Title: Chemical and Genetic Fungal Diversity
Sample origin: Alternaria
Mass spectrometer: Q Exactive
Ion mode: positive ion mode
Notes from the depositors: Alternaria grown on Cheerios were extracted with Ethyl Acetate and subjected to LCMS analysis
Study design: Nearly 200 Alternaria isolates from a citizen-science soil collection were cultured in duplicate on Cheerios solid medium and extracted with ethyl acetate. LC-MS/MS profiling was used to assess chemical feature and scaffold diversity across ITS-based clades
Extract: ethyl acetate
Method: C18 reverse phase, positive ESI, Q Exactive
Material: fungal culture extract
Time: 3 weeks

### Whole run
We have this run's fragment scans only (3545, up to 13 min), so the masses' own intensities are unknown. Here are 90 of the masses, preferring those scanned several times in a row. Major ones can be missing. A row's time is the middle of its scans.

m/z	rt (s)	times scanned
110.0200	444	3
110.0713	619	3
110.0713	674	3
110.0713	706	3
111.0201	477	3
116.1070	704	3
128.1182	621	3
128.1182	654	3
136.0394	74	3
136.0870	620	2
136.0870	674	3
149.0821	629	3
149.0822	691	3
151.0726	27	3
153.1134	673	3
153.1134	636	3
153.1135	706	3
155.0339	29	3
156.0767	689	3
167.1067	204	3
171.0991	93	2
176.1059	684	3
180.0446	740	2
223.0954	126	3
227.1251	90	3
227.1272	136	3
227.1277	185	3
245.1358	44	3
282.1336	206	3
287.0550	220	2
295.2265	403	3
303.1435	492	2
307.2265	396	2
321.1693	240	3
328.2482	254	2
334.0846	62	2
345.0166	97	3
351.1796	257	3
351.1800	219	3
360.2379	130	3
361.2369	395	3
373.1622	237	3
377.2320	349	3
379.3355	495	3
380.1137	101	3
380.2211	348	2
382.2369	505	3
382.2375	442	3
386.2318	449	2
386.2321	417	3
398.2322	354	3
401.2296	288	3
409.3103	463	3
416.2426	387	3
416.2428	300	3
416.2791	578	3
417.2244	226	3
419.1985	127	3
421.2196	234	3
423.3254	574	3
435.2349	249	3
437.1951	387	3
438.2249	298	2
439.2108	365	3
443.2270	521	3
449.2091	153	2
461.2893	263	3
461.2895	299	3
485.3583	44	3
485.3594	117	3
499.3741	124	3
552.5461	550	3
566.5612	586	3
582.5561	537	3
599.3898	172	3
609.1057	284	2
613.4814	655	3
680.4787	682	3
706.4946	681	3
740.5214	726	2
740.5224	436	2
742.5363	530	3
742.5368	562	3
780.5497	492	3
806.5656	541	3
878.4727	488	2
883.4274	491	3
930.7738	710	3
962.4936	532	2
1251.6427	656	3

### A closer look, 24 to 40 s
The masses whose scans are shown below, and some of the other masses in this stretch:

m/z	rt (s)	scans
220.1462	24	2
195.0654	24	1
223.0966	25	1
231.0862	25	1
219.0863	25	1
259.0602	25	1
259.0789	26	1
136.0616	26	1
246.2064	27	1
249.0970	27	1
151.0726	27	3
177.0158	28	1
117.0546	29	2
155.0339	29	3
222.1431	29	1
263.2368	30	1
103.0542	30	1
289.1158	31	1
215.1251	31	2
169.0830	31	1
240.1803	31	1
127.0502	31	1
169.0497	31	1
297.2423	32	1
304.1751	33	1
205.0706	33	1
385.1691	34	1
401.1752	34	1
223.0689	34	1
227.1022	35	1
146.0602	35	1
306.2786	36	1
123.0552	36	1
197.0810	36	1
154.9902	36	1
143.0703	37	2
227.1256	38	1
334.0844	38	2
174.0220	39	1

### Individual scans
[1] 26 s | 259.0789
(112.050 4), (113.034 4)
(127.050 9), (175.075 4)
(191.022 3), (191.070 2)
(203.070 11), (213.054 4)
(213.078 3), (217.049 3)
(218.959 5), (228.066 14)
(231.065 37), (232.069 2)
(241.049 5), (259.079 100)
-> Tentative composition C9H16NaO7+. This ion alone may not settle the call.

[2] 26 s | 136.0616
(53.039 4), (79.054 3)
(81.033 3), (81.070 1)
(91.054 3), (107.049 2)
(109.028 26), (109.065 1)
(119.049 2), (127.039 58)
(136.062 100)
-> Tentative composition C5H6N5+.

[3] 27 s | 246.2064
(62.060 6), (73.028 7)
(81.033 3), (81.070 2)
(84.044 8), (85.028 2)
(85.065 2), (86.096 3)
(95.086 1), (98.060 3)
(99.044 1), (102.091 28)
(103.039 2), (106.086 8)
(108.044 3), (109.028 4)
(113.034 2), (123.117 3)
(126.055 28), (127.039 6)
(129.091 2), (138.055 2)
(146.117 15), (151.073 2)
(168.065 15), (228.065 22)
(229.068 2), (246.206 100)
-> The ion is C13H28NO3+. A better scan would help confirm this.

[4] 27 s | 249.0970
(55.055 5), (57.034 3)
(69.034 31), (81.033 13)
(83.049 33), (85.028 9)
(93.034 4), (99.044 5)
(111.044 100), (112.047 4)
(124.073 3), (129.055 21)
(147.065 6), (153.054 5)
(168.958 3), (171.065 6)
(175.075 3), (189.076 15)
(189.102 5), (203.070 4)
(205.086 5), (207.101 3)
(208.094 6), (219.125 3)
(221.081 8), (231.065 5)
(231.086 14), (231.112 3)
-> C10H17O7+; most likely C10H16O7 as [M+H]+. No structure assigned.
Assigned peaks: 231.086: C10H15O6+ (H2O lost); 189.076: C8H13O5+ (C2H4O2 lost); 171.065: C8H11O4+ (C2H6O3 lost); 153.054: C8H9O3+; 147.065: C6H11O4+; 129.055: C6H9O3+; 111.044: C6H7O2+; 99.044: C5H7O2+; 85.028: C4H5O2+; 83.049: C5H7O+; 81.033: C5H5O+; 69.034: C4H5O+; 55.055: C4H7+

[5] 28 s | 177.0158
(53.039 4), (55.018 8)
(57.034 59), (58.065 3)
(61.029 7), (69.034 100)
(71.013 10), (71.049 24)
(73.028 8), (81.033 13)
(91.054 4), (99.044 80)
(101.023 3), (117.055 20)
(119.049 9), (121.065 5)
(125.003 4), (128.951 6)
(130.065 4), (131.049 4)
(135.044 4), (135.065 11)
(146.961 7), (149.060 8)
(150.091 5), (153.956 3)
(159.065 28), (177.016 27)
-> Tentative composition C7H6NaO4+. A better scan would help confirm this.
Assigned peaks: 177.016: C7H6NaO4+ (precursor); 81.033: C5H5O+ (C2HNaO3 lost); 73.028: C3H5O2+; 71.013: C3H3O2+; 69.034: C4H5O+; 57.034: C3H5O+; 55.018: C3H3O+; 53.039: C4H5+

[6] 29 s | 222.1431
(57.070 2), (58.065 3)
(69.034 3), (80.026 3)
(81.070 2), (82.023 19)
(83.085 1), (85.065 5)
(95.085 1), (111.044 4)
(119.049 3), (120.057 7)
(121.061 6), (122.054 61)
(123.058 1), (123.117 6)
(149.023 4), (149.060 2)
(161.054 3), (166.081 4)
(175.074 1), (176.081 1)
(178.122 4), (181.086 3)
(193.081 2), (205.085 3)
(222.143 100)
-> Tentative composition C11H23ClNO+. The selected precursor is its M+2 isotope peak.

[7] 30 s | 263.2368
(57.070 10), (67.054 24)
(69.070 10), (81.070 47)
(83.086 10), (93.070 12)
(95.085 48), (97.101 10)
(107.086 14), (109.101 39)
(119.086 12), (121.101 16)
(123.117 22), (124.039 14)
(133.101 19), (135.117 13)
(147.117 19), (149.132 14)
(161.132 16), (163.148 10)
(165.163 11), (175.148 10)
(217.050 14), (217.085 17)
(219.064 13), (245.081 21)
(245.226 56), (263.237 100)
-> The ion is C18H31O+.
Assigned peaks: 263.237: C18H31O+ (precursor); 245.226: C18H29+ (H2O lost); 175.148: C13H19+ (C5H12O lost); 165.163: C12H21+ (C6H10O lost); 163.148: C12H19+; 161.132: C12H17+; 149.132: C11H17+; 147.117: C11H15+; 135.117: C10H15+; 133.101: C10H13+; 123.117: C9H15+; 119.086: C9H11+; 109.101: C8H13+; 107.086: C8H11+; 97.101: C7H13+; 95.085: C7H11+; 93.070: C7H9+; 83.086: C6H11+; 81.070: C6H9+; 69.070: C5H9+; 67.054: C5H7+; 57.070: C4H9+

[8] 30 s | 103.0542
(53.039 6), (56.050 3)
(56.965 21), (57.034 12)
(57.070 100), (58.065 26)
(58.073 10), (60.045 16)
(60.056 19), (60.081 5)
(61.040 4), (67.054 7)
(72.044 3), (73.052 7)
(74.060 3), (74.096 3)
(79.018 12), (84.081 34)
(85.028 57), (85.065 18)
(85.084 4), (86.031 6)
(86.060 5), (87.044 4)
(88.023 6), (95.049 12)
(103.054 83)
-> Formula: undetermined. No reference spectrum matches.

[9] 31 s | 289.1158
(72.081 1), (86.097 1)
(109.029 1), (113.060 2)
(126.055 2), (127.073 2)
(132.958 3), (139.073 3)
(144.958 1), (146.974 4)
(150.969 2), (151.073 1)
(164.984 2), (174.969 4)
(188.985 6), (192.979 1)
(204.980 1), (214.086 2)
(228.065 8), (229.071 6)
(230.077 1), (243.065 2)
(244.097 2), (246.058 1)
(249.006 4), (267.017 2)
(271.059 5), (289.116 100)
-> Tentative composition C13H18N2NaO4+. This ion alone may not settle the call.

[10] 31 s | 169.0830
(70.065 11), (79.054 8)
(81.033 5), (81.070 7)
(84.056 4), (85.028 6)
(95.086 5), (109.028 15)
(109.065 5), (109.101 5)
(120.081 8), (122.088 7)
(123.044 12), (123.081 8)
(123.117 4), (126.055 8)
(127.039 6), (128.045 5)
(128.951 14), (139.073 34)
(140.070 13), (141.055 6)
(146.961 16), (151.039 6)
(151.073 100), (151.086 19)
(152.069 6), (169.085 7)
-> Tentative composition C5H9N6O+. This ion alone may not settle the call.
Assigned peaks: 169.085: C5H9N6O+ (precursor); 84.056: C3H6N3+ (C2H3N3O lost)

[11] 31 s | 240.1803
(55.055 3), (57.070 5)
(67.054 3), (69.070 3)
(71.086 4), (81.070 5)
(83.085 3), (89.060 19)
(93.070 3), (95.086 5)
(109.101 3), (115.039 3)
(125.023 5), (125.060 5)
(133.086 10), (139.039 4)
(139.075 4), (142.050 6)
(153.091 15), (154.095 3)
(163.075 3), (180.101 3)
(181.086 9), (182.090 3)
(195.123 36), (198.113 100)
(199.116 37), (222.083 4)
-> Tentative composition C10H26NO5+. A better scan would help confirm this. Much of the strong signal is not assigned to this ion.

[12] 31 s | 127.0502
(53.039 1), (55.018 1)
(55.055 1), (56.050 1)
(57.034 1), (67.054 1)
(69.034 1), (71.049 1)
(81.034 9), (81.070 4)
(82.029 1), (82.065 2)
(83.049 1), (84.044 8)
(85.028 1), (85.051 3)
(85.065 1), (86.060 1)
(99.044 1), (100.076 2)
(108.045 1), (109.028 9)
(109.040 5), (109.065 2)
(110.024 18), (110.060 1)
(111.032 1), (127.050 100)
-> C5H7N2O2+; most likely C5H6N2O2 as [M+H]+. No structure assigned.
Assigned peaks: 127.050: C5H7N2O2+ (precursor); 110.024: C5H4NO2+ (NH3 lost); 109.040: C5H5N2O+ (H2O lost); 85.028: C4H5O2+ (CH2N2 lost); 84.044: C4H6NO+ (HNCO lost); 82.029: C4H4NO+ (CH3NO lost); 71.049: C4H7O+ (CN2O lost); 57.034: C3H5O+ (C2H2N2O lost); 56.050: C3H6N+ (C2HNO2 lost); 55.055: C4H7+ (CN2O2 lost); 53.039: C4H5+ (CH2N2O2 lost)
Possible structures for C5H6N2O2 [M+H]+ (probability): Thymine, Cc1cnc(O)nc1O (0.15); something else (0.85)

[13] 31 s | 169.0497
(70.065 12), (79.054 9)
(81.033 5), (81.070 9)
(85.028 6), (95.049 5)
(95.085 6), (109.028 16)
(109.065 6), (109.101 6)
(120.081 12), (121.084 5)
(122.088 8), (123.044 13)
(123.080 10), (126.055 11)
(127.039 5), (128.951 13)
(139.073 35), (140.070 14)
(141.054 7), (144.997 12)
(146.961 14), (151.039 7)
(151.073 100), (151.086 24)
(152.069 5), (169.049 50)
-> Neutral losses: CH2O2 to 123.044, C2H4O2 to 109.028. By mass alone: 141.054 C7H9O3+, 127.039 C6H7O3+, 123.044 C7H7O2+, 109.065 C7H9O+, 109.028 C6H5O2+, 95.049 C6H7O+, 85.028 C4H5O2+, 81.070 C6H9+, 79.054 C6H7+. Formula: undetermined. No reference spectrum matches.

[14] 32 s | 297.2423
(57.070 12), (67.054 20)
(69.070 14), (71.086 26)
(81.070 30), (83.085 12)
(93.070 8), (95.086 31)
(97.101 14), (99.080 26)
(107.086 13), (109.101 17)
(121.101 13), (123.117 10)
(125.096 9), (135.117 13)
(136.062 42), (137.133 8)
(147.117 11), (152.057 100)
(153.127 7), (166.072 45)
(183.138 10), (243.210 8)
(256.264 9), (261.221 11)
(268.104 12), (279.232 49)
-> The ion is C18H33O3+.
Assigned peaks: 279.232: C18H31O2+ (H2O lost); 261.221: C18H29O+ (2 H2O lost); 243.210: C18H27+ (3 H2O lost); 183.138: C11H19O2+; 153.127: C10H17O+; 147.117: C11H15+; 137.133: C10H17+; 135.117: C10H15+; 125.096: C8H13O+; 123.117: C9H15+; 109.101: C8H13+; 107.086: C8H11+; 99.080: C6H11O+; 97.101: C7H13+; 95.086: C7H11+; 93.070: C7H9+; 83.085: C6H11+; 81.070: C6H9+; 71.086: C5H11+; 69.070: C5H9+; 67.054: C5H7+; 57.070: C4H9+

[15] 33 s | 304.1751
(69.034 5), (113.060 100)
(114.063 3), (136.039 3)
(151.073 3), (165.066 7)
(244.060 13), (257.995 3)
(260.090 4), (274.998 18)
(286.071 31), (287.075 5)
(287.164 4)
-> [M+NH4]+ of C14H22O6; a weak lead is C=C(C)C(=O)OCCOCCOCCOC(=O)C(=C)C or something close to it.
Assigned peaks: 113.060: C6H9O2+; 69.034: C4H5O+
Possible structures for C14H22O6 [M+NH4]+ (probability): C=C(C)C(=O)OCCOCCOCCOC(=O)C(=C)C (0.43); something else (0.57)

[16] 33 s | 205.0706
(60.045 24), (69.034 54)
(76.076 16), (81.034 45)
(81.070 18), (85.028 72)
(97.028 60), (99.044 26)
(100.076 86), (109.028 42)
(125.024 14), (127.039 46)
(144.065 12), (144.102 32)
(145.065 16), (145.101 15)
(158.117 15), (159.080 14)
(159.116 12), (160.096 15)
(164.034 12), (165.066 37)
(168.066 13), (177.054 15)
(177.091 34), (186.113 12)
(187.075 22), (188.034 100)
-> Tentative composition C8H13O6+.

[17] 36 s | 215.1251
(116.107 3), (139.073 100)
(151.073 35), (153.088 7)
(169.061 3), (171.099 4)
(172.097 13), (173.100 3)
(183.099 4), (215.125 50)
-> [M+H]+ of C7H14N6O2; best candidate, uncertain: 2-N,4-N-bis(methoxymethyl)-1,3,5-triazine-2,4,6-triamine, COCNc1nc(N)nc(NCOC)n1.
Possible structures for C7H14N6O2 [M+H]+ (probability): 2-N,4-N-bis(methoxymethyl)-1,3,5-triazine-2,4,6-triamine, COCNc1nc(N)nc(NCOC)n1 (0.67); 2-N,2-N-bis(methoxymethyl)-1,3,5-triazine-2,4,6-triamine, COCN(COC)c1nc(N)nc(N)n1 (0.10); something else (0.23)

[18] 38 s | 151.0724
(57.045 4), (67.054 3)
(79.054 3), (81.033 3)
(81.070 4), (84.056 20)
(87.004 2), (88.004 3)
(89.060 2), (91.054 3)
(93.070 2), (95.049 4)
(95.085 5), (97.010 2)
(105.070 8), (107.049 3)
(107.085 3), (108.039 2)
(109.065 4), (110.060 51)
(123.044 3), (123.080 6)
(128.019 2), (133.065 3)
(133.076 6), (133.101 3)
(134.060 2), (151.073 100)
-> By mass alone: 110.060 C6H8NO+, 109.065 C7H9O+, 107.049 C7H7O+, 95.085 C7H11+, 95.049 C6H7O+, 84.056 C3H6N3+, 81.070 C6H9+, 81.033 C5H5O+, 79.054 C6H7+, 67.054 C5H7+, 57.045 C2H5N2+. Formula: undetermined. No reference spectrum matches.

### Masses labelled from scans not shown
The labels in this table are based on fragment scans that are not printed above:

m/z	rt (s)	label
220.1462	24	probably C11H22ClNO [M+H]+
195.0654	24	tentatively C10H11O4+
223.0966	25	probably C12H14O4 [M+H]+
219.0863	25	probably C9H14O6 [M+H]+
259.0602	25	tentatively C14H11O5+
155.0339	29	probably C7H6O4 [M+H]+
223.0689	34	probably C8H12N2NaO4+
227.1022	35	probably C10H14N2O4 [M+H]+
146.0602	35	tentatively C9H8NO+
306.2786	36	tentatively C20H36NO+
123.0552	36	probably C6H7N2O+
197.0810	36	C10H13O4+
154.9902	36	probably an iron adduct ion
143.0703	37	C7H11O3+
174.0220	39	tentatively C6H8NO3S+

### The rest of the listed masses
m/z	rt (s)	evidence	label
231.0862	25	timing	probably [M+H-H2O]+ of the molecule that gives 249.0970 (C10H16O7)
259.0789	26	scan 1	tentatively C9H16NaO7+
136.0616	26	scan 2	tentatively C5H6N5+
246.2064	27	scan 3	probably C13H28NO3+
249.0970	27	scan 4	probably C10H16O7 [M+H]+
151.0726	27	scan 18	no label
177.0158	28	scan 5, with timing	probably [M+Na]+ of the molecule that gives 155.0339 (C7H6O4)
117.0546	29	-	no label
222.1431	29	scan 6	perhaps an isotope peak of C11H23ClNO+
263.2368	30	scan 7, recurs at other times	C18H31O+ (perhaps background, or a peak's tail)
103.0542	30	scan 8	no label
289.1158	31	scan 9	tentatively C13H18N2NaO4+
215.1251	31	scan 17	tentatively 2-N,4-N-bis(methoxymethyl)-1,3,5-triazine-2,4,6-triamine, C7H14N6O2 [M+H]+, usually a lab contaminant
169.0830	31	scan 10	tentatively C5H9N6O+
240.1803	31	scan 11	tentatively C10H26NO5+ (the spectrum may be mixed)
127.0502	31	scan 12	probably C5H6N2O2 [M+H]+
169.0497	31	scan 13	no label
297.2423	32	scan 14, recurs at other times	C18H33O3+ (perhaps background, or a peak's tail)
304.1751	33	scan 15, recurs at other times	tentatively C=C(C)C(=O)OCCOCCOCCOC(=O)C(=C)C or an isomer, C14H22O6 [M+NH4]+, usually a lab contaminant (perhaps background, or a peak's tail)
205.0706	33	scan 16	tentatively C8H13O6+
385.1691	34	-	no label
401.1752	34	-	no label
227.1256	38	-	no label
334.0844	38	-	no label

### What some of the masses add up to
- At 27 s, 2 masses probably come from one molecule, C10H16O7: 249.0970 [M+H]+ and 231.0862 [M+H-H2O]+.
- At 29 s, 2 masses probably come from one molecule, C7H6O4: 155.0339 [M+H]+ and 177.0158 [M+Na]+.